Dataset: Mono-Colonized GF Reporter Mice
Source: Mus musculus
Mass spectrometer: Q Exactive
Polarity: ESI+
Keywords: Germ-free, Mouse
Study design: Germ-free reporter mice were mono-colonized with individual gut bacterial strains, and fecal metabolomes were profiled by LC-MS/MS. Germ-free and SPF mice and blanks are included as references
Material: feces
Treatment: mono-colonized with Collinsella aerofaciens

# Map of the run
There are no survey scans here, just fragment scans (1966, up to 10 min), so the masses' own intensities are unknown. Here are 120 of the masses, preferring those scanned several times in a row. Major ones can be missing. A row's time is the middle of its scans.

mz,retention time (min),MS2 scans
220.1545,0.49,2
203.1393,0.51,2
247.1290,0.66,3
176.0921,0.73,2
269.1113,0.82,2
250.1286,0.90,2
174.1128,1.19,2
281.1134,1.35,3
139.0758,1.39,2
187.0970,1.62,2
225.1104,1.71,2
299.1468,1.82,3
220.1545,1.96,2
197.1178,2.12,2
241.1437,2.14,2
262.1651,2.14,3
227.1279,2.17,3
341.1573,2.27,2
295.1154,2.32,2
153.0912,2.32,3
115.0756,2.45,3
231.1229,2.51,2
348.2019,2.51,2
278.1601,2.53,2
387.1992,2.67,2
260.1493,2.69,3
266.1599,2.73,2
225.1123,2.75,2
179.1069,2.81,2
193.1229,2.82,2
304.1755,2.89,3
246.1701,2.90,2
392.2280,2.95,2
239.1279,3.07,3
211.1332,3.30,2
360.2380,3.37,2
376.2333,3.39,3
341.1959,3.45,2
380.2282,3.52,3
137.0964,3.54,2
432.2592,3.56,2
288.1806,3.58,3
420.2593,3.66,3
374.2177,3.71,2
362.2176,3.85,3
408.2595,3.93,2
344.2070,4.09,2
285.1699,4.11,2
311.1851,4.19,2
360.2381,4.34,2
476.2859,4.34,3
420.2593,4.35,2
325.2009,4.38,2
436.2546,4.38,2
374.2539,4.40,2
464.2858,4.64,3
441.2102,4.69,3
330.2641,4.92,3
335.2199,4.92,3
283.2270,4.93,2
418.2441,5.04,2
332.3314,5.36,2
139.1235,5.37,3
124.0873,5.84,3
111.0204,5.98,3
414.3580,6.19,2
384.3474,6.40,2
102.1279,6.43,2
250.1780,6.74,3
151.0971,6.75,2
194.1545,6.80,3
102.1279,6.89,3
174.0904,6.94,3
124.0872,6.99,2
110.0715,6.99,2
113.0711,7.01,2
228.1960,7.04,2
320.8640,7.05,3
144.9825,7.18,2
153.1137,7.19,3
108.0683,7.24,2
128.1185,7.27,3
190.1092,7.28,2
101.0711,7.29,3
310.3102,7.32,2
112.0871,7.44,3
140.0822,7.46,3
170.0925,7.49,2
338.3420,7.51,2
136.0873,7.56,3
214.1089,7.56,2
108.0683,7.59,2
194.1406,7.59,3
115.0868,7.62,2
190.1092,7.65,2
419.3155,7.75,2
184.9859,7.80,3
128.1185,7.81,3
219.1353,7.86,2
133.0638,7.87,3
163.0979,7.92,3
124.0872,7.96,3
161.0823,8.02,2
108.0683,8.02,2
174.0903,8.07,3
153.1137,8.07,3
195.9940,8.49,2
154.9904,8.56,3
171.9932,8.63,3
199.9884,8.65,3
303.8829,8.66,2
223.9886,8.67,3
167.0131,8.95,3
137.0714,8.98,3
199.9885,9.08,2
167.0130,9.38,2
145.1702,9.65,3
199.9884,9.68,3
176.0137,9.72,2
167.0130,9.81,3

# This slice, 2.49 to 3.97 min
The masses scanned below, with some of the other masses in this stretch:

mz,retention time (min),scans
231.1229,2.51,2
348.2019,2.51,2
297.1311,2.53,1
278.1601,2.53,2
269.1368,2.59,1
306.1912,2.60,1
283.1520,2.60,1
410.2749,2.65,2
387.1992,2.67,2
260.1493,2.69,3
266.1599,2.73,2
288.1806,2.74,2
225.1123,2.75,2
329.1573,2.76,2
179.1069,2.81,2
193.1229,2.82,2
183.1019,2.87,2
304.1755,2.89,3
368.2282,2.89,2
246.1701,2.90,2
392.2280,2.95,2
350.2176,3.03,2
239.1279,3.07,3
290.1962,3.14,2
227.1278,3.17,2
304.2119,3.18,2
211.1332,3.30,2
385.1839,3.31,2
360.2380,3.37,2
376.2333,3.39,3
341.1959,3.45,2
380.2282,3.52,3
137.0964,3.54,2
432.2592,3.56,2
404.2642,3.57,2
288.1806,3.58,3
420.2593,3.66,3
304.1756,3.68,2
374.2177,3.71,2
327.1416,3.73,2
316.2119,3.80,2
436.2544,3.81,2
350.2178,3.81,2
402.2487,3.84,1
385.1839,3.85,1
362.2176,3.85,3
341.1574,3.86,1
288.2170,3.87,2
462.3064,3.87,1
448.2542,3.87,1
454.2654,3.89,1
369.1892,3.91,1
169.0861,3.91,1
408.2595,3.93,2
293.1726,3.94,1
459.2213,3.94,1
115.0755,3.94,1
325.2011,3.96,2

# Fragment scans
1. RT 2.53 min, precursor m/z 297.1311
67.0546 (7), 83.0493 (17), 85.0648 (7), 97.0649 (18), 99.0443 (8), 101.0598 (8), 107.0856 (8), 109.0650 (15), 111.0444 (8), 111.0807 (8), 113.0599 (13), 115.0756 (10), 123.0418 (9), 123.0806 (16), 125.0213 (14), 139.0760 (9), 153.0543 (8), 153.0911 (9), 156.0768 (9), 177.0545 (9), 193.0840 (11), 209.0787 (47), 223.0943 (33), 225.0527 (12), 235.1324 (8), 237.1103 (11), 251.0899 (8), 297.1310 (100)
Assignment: Tentative composition C13H22NaO6+. Confidence 0.61.
Annotated peaks:
  67.0546: C5H7+
  83.0493: C5H7O+
  85.0648: C5H9O+
  97.0649: C6H9O+
  99.0443: C5H7O2+
  101.0598: C5H9O2+
  107.0856: C8H11+
  109.0650: C7H9O+
  111.0444: C6H7O2+
  111.0807: C7H11O+
  113.0599: C6H9O2+
  115.0756: C6H11O2+
  123.0418: C5H8NaO2+
  125.0213: C4H6NaO3+
  139.0760: C8H11O2+
  153.0543: C8H9O3+
  153.0911: C9H13O2+
  177.0545: C10H9O3+
  193.0840: C9H14NaO3+
  209.0787: C9H14NaO4+ (C4H8O2 lost)
  223.0943: C10H16NaO4+ (C3H6O2 lost)
  237.1103: C11H18NaO4+ (C2H4O2 lost)
  251.0899: C11H16NaO5+ (C2H6O lost)
  297.1310: C13H22NaO6+ (precursor)

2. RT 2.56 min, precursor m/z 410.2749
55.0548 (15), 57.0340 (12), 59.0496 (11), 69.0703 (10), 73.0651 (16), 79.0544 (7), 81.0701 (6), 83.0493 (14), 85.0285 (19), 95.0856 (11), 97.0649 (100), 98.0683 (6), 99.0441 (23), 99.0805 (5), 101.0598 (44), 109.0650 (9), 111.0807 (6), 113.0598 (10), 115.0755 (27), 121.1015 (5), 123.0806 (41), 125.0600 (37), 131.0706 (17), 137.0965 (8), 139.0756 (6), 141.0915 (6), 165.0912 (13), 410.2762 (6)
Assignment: C19H40NO8+; most likely C19H36O8 as [M+NH4]+. No structure assigned. Confidence 0.81.
Annotated peaks:
  55.0548: C4H7+
  57.0340: C3H5O+
  59.0496: C3H7O+
  69.0703: C5H9+
  73.0651: C4H9O+
  79.0544: C6H7+
  81.0701: C6H9+
  83.0493: C5H7O+
  85.0285: C4H5O2+
  95.0856: C7H11+
  97.0649: C6H9O+
  99.0441: C5H7O2+
  99.0805: C6H11O+
  101.0598: C5H9O2+
  109.0650: C7H9O+
  111.0807: C7H11O+
  113.0598: C6H9O2+
  115.0755: C6H11O2+
  125.0600: C7H9O2+
  131.0706: C6H11O3+
  139.0756: C8H11O2+
  141.0915: C8H13O2+
  165.0912: C10H13O2+
  410.2762: C19H40NO8+ (precursor)

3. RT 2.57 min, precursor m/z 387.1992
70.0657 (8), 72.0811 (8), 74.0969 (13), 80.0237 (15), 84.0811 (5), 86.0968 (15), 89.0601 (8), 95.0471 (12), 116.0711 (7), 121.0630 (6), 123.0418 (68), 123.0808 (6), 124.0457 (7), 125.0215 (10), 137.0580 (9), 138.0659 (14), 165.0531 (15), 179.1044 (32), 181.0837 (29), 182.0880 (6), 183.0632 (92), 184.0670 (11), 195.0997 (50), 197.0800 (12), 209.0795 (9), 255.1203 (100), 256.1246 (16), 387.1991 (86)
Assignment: By mass alone: 138.0659 C6H8N3O+, 116.0711 C5H10NO2+, 89.0601 C4H9O2+, 86.0968 C5H12N+, 74.0969 C4H12N+, 72.0811 C4H10N+, 70.0657 C4H8N+. Often a marker: 86.0968 (leucine or isoleucine immonium); isomers are possible.

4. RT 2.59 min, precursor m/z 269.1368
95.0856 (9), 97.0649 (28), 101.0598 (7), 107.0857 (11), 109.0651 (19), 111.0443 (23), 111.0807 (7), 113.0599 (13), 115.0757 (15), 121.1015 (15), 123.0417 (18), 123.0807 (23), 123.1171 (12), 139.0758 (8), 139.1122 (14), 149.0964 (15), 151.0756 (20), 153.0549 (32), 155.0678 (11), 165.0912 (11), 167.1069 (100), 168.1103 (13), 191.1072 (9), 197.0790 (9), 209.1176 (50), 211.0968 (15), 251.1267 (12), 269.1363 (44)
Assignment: Formula candidates: C12H22NaO5+ 0.20. Neutral losses: H2O to 251.1267. By mass alone: 153.0549 C8H9O3+, 149.0964 C10H13O+, 139.1122 C9H15O+, 139.0758 C8H11O2+, 123.1171 C9H15+, 115.0757 C6H11O2+, 113.0599 C6H9O2+, 111.0807 C7H11O+, 111.0443 C6H7O2+, 109.0651 C7H9O+, 107.0857 C8H11+, 101.0598 C5H9O2+, 97.0649 C6H9O+, 95.0856 C7H11+.

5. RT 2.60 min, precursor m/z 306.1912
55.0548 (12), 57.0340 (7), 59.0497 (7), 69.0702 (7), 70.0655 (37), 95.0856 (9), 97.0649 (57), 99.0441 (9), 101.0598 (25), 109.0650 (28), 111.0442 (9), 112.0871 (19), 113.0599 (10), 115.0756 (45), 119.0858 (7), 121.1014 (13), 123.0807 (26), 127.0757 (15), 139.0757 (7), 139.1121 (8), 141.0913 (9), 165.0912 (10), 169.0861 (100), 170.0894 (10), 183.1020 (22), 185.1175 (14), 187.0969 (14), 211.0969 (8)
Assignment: Tentative composition C14H28NO6+. A better scan would help confirm this. Confidence 0.80.
Annotated peaks:
  55.0548: C4H7+
  57.0340: C3H5O+
  59.0497: C3H7O+
  69.0702: C5H9+
  70.0655: C4H8N+
  95.0856: C7H11+
  97.0649: C6H9O+
  99.0441: C5H7O2+
  101.0598: C5H9O2+
  109.0650: C7H9O+
  111.0442: C6H7O2+
  113.0599: C6H9O2+
  115.0756: C6H11O2+
  119.0858: C9H11+
  127.0757: C7H11O2+
  139.0757: C8H11O2+
  139.1121: C9H15O+
  141.0913: C8H13O2+
  165.0912: C10H13O2+
  185.1175: C10H17O3+
  187.0969: C9H15O4+
  211.0969: C11H15O4+

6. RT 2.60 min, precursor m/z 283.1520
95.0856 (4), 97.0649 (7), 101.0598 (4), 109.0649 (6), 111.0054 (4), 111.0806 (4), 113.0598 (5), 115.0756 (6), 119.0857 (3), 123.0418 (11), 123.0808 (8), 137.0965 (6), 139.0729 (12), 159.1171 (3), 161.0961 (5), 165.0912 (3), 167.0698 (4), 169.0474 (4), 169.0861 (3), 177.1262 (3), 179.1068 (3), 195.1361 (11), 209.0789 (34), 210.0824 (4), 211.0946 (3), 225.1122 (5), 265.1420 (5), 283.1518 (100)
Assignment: C13H24NaO5+; most likely C13H24O5 as [M+Na]+. No structure assigned. Confidence 0.82.
Annotated peaks:
  95.0856: C7H11+
  97.0649: C6H9O+
  101.0598: C5H9O2+
  109.0649: C7H9O+
  111.0054: C3H4NaO3+
  111.0806: C7H11O+
  113.0598: C6H9O2+
  115.0756: C6H11O2+
  119.0857: C9H11+
  123.0418: C5H8NaO2+
  139.0729: C6H12NaO2+
  159.1171: C12H15+
  161.0961: C11H13O+
  165.0912: C10H13O2+
  169.0474: C6H10NaO4+
  169.0861: C9H13O3+
  177.1262: C10H18NaO+
  179.1068: C11H15O2+
  195.1361: C10H20NaO2+ (C3H4O3 lost)
  209.0789: C9H14NaO4+ (C4H10O lost)
  211.0946: C9H16NaO4+ (C4H8O lost)
  265.1420: C13H22NaO4+ (H2O lost)
  283.1518: C13H24NaO5+ (precursor)

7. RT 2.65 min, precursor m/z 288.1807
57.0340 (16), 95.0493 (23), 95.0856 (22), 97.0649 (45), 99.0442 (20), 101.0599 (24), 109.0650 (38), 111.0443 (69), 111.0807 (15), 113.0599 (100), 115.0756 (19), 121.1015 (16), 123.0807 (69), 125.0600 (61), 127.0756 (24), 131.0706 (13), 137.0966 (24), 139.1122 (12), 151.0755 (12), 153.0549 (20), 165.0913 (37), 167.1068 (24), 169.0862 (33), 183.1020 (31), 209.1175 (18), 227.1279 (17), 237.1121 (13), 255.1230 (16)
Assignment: C14H26NO5+; most likely C14H22O5 as [M+NH4]+. No structure assigned. Confidence 0.77.
Annotated peaks:
  57.0340: C3H5O+
  95.0493: C6H7O+
  95.0856: C7H11+
  97.0649: C6H9O+
  99.0442: C5H7O2+
  101.0599: C5H9O2+
  109.0650: C7H9O+
  111.0443: C6H7O2+
  111.0807: C7H11O+
  113.0599: C6H9O2+
  115.0756: C6H11O2+
  125.0600: C7H9O2+
  127.0756: C7H11O2+
  131.0706: C6H11O3+
  139.1122: C9H15O+
  151.0755: C9H11O2+
  153.0549: C8H9O3+
  167.1068: C10H15O2+
  169.0862: C9H13O3+
  183.1020: C10H15O3+
  209.1175: C12H17O3+
  227.1279: C12H19O4+ (C2H7NO lost)

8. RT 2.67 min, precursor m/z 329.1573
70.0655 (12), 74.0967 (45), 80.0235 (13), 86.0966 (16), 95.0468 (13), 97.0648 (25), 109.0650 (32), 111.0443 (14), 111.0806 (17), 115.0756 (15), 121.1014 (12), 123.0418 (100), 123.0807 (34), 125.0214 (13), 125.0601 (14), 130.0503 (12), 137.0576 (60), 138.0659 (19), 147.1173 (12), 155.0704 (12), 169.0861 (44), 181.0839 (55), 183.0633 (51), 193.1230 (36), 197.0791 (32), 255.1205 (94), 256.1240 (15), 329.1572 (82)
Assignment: By mass alone: 147.1173 C11H15+, 138.0659 C6H8N3O+, 130.0503 C5H8NO3+, 125.0601 C7H9O2+, 115.0756 C6H11O2+, 111.0806 C7H11O+, 111.0443 C6H7O2+, 109.0650 C7H9O+, 97.0648 C6H9O+, 86.0966 C5H12N+, 74.0967 C4H12N+, 70.0655 C4H8N+. Often a marker: 86.0966 (leucine or isoleucine immonium); isomers are possible.

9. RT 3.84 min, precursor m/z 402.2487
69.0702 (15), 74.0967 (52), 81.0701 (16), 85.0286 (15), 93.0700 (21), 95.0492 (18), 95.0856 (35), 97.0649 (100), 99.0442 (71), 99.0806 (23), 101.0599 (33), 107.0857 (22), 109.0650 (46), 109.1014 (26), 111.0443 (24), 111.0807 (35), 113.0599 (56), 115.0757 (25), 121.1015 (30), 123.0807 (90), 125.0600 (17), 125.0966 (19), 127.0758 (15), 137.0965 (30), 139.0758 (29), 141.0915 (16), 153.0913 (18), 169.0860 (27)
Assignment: Tentative composition C20H36NO7+. Confidence 0.80.
Annotated peaks:
  69.0702: C5H9+
  81.0701: C6H9+
  85.0286: C4H5O2+
  93.0700: C7H9+
  95.0492: C6H7O+
  95.0856: C7H11+
  97.0649: C6H9O+
  99.0442: C5H7O2+
  99.0806: C6H11O+
  101.0599: C5H9O2+
  107.0857: C8H11+
  109.0650: C7H9O+
  109.1014: C8H13+
  111.0443: C6H7O2+
  111.0807: C7H11O+
  113.0599: C6H9O2+
  115.0757: C6H11O2+
  125.0600: C7H9O2+
  125.0966: C8H13O+
  127.0758: C7H11O2+
  139.0758: C8H11O2+
  141.0915: C8H13O2+
  153.0913: C9H13O2+
  169.0860: C9H13O3+

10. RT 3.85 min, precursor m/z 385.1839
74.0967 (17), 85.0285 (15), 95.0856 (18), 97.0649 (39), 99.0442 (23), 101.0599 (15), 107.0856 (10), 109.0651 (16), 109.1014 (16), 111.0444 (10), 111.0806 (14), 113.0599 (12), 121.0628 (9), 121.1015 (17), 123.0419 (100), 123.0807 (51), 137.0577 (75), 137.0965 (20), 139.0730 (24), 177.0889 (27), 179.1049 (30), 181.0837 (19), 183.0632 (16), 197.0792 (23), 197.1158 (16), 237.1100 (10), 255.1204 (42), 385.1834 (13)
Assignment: By mass alone: 113.0599 C6H9O2+, 111.0806 C7H11O+, 111.0444 C6H7O2+, 109.1014 C8H13+, 109.0651 C7H9O+, 107.0856 C8H11+, 101.0599 C5H9O2+, 99.0442 C5H7O2+, 97.0649 C6H9O+, 95.0856 C7H11+, 85.0285 C4H5O2+, 74.0967 C4H12N+.

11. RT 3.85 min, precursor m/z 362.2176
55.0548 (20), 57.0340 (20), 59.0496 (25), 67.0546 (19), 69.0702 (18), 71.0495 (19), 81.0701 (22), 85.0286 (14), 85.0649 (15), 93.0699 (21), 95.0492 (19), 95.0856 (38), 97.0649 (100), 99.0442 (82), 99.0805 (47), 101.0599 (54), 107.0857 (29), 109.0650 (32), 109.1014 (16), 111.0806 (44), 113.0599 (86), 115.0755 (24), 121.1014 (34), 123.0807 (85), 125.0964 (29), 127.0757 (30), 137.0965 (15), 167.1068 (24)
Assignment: C17H32NO7+; most likely C17H28O7 as [M+NH4]+. No structure assigned. Confidence 0.87.
Annotated peaks:
  55.0548: C4H7+
  57.0340: C3H5O+
  59.0496: C3H7O+
  67.0546: C5H7+
  69.0702: C5H9+
  71.0495: C4H7O+
  81.0701: C6H9+
  85.0286: C4H5O2+
  85.0649: C5H9O+
  93.0699: C7H9+
  95.0492: C6H7O+
  95.0856: C7H11+
  97.0649: C6H9O+
  99.0442: C5H7O2+
  99.0805: C6H11O+
  101.0599: C5H9O2+
  107.0857: C8H11+
  109.0650: C7H9O+
  109.1014: C8H13+
  111.0806: C7H11O+
  113.0599: C6H9O2+
  115.0755: C6H11O2+
  125.0964: C8H13O+
  127.0757: C7H11O2+
  167.1068: C10H15O2+

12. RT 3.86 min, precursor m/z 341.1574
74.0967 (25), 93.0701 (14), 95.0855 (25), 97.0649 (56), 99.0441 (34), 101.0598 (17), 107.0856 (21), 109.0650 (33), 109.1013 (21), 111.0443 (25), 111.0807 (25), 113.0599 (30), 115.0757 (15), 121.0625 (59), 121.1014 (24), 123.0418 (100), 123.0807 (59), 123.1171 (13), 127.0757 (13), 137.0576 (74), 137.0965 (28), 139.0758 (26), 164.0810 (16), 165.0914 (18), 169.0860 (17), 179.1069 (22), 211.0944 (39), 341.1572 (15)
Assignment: Tentative composition C15H26NaO7+. This ion alone may not settle the call. Confidence 0.81.
Annotated peaks:
  93.0701: C7H9+
  95.0855: C7H11+
  97.0649: C6H9O+
  99.0441: C5H7O2+
  101.0598: C5H9O2+
  107.0856: C8H11+
  109.0650: C7H9O+
  109.1013: C8H13+
  111.0443: C6H7O2+
  111.0807: C7H11O+
  113.0599: C6H9O2+
  115.0757: C6H11O2+
  121.0625: C6H10NaO+
  123.0418: C5H8NaO2+
  123.1171: C9H15+
  127.0757: C7H11O2+
  137.0576: C6H10NaO2+
  139.0758: C8H11O2+
  165.0914: C10H13O2+
  169.0860: C9H13O3+
  179.1069: C11H15O2+
  211.0944: C9H16NaO4+
  341.1572: C15H26NaO7+ (precursor)

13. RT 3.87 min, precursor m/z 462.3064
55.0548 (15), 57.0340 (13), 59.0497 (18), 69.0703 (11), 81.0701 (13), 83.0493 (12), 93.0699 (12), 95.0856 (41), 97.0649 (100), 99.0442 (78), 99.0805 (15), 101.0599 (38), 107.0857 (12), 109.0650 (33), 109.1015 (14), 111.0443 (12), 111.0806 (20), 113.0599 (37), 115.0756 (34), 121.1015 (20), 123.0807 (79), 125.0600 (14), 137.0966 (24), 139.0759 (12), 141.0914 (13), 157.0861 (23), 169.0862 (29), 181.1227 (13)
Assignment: Tentative composition C23H44NO8+. Confidence 0.63.
Annotated peaks:
  55.0548: C4H7+
  57.0340: C3H5O+
  59.0497: C3H7O+
  69.0703: C5H9+
  81.0701: C6H9+
  83.0493: C5H7O+
  93.0699: C7H9+
  95.0856: C7H11+
  97.0649: C6H9O+
  99.0442: C5H7O2+
  99.0805: C6H11O+
  101.0599: C5H9O2+
  107.0857: C8H11+
  109.0650: C7H9O+
  109.1015: C8H13+
  111.0443: C6H7O2+
  111.0806: C7H11O+
  113.0599: C6H9O2+
  115.0756: C6H11O2+
  125.0600: C7H9O2+
  139.0759: C8H11O2+
  141.0914: C8H13O2+
  157.0861: C8H13O3+
  169.0862: C9H13O3+
  181.1227: C11H17O2+

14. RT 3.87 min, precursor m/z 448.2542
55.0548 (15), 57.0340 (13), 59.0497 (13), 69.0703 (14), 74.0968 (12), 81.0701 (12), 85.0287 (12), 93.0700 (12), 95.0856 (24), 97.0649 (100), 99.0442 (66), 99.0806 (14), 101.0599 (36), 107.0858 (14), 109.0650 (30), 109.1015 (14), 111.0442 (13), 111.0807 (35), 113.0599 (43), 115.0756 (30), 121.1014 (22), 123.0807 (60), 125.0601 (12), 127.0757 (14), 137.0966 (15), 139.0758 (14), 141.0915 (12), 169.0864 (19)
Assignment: C21H38NO9+; most likely C21H34O9 as [M+NH4]+. No structure assigned. A better scan would help confirm this. Confidence 0.85.
Annotated peaks:
  55.0548: C4H7+
  57.0340: C3H5O+
  59.0497: C3H7O+
  69.0703: C5H9+
  81.0701: C6H9+
  85.0287: C4H5O2+
  93.0700: C7H9+
  95.0856: C7H11+
  97.0649: C6H9O+
  99.0442: C5H7O2+
  99.0806: C6H11O+
  101.0599: C5H9O2+
  107.0858: C8H11+
  109.0650: C7H9O+
  109.1015: C8H13+
  111.0442: C6H7O2+
  111.0807: C7H11O+
  113.0599: C6H9O2+
  115.0756: C6H11O2+
  125.0601: C7H9O2+
  127.0757: C7H11O2+
  139.0758: C8H11O2+
  141.0915: C8H13O2+
  169.0864: C9H13O3+

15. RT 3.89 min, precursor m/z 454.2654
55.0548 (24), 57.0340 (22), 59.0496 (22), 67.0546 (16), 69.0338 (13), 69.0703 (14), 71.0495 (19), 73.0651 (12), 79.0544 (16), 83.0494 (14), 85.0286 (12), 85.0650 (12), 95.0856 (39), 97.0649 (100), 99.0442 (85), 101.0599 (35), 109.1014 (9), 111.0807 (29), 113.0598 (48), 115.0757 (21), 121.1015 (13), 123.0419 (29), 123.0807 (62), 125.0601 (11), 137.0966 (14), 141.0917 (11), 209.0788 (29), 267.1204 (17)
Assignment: C20H40NO10+; most likely C20H36O10 as [M+NH4]+. No structure assigned. Confidence 0.83.
Annotated peaks:
  55.0548: C4H7+
  57.0340: C3H5O+
  59.0496: C3H7O+
  67.0546: C5H7+
  69.0338: C4H5O+
  69.0703: C5H9+
  71.0495: C4H7O+
  73.0651: C4H9O+
  79.0544: C6H7+
  83.0494: C5H7O+
  85.0286: C4H5O2+
  85.0650: C5H9O+
  95.0856: C7H11+
  97.0649: C6H9O+
  99.0442: C5H7O2+
  101.0599: C5H9O2+
  109.1014: C8H13+
  111.0807: C7H11O+
  113.0598: C6H9O2+
  115.0757: C6H11O2+
  125.0601: C7H9O2+
  141.0917: C8H13O2+

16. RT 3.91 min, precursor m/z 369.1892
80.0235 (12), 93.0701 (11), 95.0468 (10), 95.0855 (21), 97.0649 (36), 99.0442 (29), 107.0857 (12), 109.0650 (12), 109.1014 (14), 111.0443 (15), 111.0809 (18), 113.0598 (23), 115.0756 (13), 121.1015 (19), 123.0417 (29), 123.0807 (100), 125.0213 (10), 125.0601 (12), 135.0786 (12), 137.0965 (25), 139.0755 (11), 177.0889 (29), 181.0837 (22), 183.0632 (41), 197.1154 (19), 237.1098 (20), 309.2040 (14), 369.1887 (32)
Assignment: C17H30NaO7+; most likely C17H30O7 as [M+Na]+. No structure assigned. A better scan would help confirm this. Confidence 0.79.
Annotated peaks:
  93.0701: C7H9+
  95.0468: C4H8NaO+
  95.0855: C7H11+
  97.0649: C6H9O+
  99.0442: C5H7O2+
  107.0857: C8H11+
  109.0650: C7H9O+
  109.1014: C8H13+
  111.0443: C6H7O2+
  111.0809: C7H11O+
  113.0598: C6H9O2+
  115.0756: C6H11O2+
  123.0417: C5H8NaO2+
  125.0213: C4H6NaO3+
  125.0601: C7H9O2+
  135.0786: C7H12NaO+
  139.0755: C8H11O2+
  177.0889: C9H14NaO2+
  181.0837: C8H14NaO3+
  183.0632: C7H12NaO4+
  197.1154: C9H18NaO3+
  237.1098: C11H18NaO4+
  369.1887: C17H30NaO7+ (precursor)

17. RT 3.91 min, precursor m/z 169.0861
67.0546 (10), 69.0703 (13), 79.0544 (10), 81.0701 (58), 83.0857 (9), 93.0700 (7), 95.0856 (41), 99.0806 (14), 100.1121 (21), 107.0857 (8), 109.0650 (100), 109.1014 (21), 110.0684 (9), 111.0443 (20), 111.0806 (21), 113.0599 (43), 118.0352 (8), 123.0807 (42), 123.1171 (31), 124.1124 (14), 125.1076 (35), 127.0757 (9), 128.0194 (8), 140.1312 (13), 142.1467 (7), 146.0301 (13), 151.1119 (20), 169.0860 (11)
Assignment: C9H13O3+; most likely C9H12O3 as [M+H]+. No structure assigned. Confidence 0.83.
Annotated peaks:
  67.0546: C5H7+
  69.0703: C5H9+
  79.0544: C6H7+ (C3H6O3 lost)
  81.0701: C6H9+ (C3H4O3 lost)
  83.0857: C6H11+ (C3H2O3 lost)
  93.0700: C7H9+ (C2H4O3 lost)
  95.0856: C7H11+ (C2H2O3 lost)
  99.0806: C6H11O+ (C3H2O2 lost)
  107.0857: C8H11+ (CH2O3 lost)
  109.0650: C7H9O+ (C2H4O2 lost)
  111.0443: C6H7O2+ (C3H6O lost)
  111.0806: C7H11O+ (C2H2O2 lost)
  113.0599: C6H9O2+ (C3H4O lost)
  127.0757: C7H11O2+ (C2H2O lost)
  169.0860: C9H13O3+ (precursor)

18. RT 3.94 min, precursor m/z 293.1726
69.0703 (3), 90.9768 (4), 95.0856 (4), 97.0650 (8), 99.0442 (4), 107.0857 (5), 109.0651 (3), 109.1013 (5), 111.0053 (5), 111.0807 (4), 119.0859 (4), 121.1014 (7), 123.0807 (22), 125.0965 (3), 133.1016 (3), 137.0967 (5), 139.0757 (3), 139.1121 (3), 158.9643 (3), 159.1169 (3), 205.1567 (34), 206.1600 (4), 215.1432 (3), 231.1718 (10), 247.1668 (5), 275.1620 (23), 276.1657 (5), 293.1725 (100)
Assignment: C15H26NaO4+; most likely C15H26O4 as [M+Na]+. No structure assigned. Confidence 0.88.
Annotated peaks:
  69.0703: C5H9+
  95.0856: C7H11+
  97.0650: C6H9O+
  99.0442: C5H7O2+
  107.0857: C8H11+
  109.0651: C7H9O+
  109.1013: C8H13+
  111.0053: C3H4NaO3+
  111.0807: C7H11O+
  119.0859: C9H11+
  125.0965: C8H13O+
  133.1016: C10H13+
  139.0757: C8H11O2+
  139.1121: C9H15O+
  159.1169: C12H15+
  205.1567: C12H22NaO+ (C3H4O3 lost)
  215.1432: C15H19O+
  231.1718: C14H24NaO+ (CH2O3 lost)
  247.1668: C14H24NaO2+ (CH2O2 lost)
  275.1620: C15H24NaO3+ (H2O lost)
  293.1725: C15H26NaO4+ (precursor)

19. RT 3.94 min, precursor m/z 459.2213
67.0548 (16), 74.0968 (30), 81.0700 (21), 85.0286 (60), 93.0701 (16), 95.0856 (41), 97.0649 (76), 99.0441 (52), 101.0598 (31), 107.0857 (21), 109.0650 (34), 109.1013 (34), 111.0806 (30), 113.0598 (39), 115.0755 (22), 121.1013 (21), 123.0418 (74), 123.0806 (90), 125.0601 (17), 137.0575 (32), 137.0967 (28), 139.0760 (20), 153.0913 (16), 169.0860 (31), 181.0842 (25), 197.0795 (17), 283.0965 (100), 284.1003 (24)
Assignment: Comes out with scan 15, and the two masses fit one molecule, C20H36O10, as [M+NH4]+ there and [M+Na]+ here. The ion is then C20H36NaO10+.
Annotated peaks:
  67.0548: C5H7+
  81.0700: C6H9+
  85.0286: C4H5O2+
  93.0701: C7H9+
  95.0856: C7H11+
  97.0649: C6H9O+
  99.0441: C5H7O2+
  101.0598: C5H9O2+
  107.0857: C8H11+
  109.0650: C7H9O+
  109.1013: C8H13+
  111.0806: C7H11O+
  113.0598: C6H9O2+
  115.0755: C6H11O2+
  123.0418: C5H8NaO2+
  125.0601: C7H9O2+
  137.0575: C6H10NaO2+
  139.0760: C8H11O2+
  153.0913: C9H13O2+
  169.0860: C9H13O3+
  181.0842: C8H14NaO3+
  197.0795: C8H14NaO4+

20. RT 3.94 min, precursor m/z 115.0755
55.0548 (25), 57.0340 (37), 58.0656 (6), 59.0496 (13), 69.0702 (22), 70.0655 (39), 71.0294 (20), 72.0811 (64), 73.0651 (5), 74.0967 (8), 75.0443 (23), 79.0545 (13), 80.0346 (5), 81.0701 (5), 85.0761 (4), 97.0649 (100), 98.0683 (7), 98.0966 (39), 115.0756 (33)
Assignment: Neutral losses: H2O to 97.0649, 2 H2O to 79.0545, CH2O2 to 69.0702, C2H4O2 to 55.0548. By mass alone: 97.0649 C6H9O+, 81.0701 C6H9+, 75.0443 C3H7O2+, 70.0655 C4H8N+, 69.0702 C5H9+, 59.0496 C3H7O+, 58.0656 C3H8N+, 57.0340 C3H5O+, 55.0548 C4H7+. Often a marker: 70.0655 (proline immonium); isomers are possible.

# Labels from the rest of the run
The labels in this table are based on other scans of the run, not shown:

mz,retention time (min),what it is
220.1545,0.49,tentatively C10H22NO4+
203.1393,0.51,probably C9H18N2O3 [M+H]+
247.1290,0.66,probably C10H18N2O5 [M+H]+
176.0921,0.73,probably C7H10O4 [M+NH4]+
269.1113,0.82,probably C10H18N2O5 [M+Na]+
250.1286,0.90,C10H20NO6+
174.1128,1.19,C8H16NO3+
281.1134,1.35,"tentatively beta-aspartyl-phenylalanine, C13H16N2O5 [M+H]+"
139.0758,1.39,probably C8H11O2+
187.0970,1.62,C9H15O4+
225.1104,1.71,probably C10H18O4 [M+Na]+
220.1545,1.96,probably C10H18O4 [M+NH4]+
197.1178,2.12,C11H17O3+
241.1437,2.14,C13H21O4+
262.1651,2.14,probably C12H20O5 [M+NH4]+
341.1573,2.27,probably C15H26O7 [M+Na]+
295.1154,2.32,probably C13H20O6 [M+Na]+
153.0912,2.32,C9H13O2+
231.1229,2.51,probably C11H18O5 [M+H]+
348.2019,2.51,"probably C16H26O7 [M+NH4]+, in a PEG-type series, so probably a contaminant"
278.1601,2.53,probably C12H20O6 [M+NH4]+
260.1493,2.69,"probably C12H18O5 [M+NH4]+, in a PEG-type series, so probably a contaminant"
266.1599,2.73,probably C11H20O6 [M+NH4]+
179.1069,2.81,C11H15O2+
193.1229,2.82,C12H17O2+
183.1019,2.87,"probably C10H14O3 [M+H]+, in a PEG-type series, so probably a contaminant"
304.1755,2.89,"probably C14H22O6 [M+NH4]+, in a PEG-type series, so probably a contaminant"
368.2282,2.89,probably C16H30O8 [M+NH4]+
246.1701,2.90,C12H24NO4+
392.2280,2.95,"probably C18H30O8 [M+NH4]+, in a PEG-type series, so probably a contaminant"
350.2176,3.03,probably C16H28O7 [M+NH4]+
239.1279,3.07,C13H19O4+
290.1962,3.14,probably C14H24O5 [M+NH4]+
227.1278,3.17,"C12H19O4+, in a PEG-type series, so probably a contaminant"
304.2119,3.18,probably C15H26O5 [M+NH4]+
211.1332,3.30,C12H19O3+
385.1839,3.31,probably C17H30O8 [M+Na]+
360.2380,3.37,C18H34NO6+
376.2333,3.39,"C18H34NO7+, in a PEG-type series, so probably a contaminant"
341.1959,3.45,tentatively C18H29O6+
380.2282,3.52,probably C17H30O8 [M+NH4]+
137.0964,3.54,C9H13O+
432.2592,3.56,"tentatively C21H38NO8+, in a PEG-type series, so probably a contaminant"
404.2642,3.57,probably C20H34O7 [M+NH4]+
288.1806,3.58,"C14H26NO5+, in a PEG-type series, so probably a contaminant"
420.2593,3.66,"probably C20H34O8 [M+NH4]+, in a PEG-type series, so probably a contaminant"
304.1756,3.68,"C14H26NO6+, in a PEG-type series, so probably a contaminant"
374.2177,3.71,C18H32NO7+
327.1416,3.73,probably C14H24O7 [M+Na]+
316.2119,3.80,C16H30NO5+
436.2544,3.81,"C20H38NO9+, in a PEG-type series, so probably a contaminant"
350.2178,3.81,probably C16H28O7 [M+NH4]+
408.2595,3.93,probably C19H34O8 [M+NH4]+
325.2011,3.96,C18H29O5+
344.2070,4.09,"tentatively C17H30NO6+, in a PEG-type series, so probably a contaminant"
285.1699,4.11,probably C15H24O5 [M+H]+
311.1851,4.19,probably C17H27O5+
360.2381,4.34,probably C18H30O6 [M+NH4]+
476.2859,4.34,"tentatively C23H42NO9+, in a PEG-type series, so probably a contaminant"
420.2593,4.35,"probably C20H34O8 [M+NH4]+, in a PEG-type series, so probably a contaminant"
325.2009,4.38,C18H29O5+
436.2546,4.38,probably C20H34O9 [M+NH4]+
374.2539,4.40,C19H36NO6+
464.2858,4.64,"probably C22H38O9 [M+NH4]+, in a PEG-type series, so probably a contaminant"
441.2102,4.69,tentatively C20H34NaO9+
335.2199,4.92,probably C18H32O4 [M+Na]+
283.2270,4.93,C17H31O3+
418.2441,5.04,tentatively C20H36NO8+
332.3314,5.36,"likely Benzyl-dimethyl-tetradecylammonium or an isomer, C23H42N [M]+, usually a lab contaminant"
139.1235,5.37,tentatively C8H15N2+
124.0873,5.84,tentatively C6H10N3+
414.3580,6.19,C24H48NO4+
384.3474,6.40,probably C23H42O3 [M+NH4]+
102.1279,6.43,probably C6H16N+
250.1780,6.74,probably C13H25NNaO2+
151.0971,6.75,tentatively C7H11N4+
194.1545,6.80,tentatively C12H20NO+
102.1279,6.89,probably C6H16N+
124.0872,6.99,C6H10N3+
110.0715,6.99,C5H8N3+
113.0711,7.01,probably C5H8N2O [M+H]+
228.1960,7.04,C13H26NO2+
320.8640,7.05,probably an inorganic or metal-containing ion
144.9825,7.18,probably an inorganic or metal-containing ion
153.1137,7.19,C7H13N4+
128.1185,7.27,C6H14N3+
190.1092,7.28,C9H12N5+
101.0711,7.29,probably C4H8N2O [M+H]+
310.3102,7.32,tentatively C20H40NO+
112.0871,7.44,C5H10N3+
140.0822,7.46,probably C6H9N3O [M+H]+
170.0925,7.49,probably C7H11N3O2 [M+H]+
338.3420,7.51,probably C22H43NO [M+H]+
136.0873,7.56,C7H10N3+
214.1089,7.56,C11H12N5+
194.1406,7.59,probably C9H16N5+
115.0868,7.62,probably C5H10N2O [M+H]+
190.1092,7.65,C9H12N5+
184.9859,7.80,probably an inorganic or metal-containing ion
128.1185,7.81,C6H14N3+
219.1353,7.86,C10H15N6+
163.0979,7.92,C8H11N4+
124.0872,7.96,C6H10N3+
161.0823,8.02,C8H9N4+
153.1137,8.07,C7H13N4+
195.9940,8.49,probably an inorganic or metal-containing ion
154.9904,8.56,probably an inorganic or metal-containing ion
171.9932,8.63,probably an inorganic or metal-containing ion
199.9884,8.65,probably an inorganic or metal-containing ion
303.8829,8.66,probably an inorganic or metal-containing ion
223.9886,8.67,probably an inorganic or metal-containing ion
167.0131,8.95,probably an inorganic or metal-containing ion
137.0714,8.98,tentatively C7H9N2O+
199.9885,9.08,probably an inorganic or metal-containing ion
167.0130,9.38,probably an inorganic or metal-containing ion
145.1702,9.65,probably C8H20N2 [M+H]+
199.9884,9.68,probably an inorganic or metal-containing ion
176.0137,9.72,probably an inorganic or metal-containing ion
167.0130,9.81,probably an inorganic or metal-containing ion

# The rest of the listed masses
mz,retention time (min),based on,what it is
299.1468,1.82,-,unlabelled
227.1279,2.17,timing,probably [M+H-H2O]+ of the molecule that gives 262.1651 (C12H20O5)
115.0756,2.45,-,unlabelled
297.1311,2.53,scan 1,tentatively C13H22NaO6+
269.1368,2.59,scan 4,unlabelled
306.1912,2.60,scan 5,tentatively C14H28NO6+
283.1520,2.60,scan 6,probably C13H24O5 [M+Na]+
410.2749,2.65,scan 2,probably C19H36O8 [M+NH4]+
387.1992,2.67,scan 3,unlabelled
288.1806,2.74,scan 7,"probably C14H22O5 [M+NH4]+, in a PEG-type series, so probably a contaminant"
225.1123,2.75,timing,"probably [M+H-H2O]+ of the molecule that gives 260.1493 (C12H18O5), in a PEG-type series, so probably a contaminant"
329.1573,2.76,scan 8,unlabelled
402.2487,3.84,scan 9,tentatively C20H36NO7+
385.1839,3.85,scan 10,unlabelled
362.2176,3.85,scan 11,probably C17H28O7 [M+NH4]+
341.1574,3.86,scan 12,tentatively C15H26NaO7+
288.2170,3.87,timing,probably [M+NH4]+ of the molecule that gives 293.1726 (C15H26O4)
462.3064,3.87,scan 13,tentatively C23H44NO8+
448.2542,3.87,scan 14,probably C21H34O9 [M+NH4]+
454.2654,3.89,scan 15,probably C20H36O10 [M+NH4]+
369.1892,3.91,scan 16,probably C17H30O7 [M+Na]+
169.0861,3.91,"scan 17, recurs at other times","probably C9H12O3 [M+H]+ (perhaps background, or a peak's tail)"
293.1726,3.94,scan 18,probably C15H26O4 [M+Na]+
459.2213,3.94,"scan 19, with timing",probably [M+Na]+ of the molecule that gives 454.2654 (C20H36O10)
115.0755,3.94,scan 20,unlabelled
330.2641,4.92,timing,probably [M+NH4]+ of the molecule that gives 335.2199 (C18H32O4)
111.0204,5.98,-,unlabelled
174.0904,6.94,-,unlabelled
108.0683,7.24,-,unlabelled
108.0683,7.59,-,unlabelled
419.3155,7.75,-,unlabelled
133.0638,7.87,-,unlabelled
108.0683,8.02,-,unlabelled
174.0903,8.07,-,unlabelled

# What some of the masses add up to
- At 2.14 min, 2 masses probably come from one molecule, C12H20O5: 262.1651 [M+NH4]+ and 227.1279 [M+H-H2O]+.
- At 2.69 min, 2 masses probably come from one molecule, C12H18O5, in a PEG-type series, so probably a contaminant: 260.1493 [M+NH4]+ and 225.1123 [M+H-H2O]+.
- At 3.89 min, 2 masses probably come from one molecule, C20H36O10: 454.2654 [M+NH4]+ and 459.2213 [M+Na]+.
- At 3.94 min, 2 masses probably come from one molecule, C15H26O4: 293.1726 [M+Na]+ and 288.2170 [M+NH4]+.
- At 4.92 min, 2 masses probably come from one molecule, C18H32O4: 335.2199 [M+Na]+ and 330.2641 [M+NH4]+.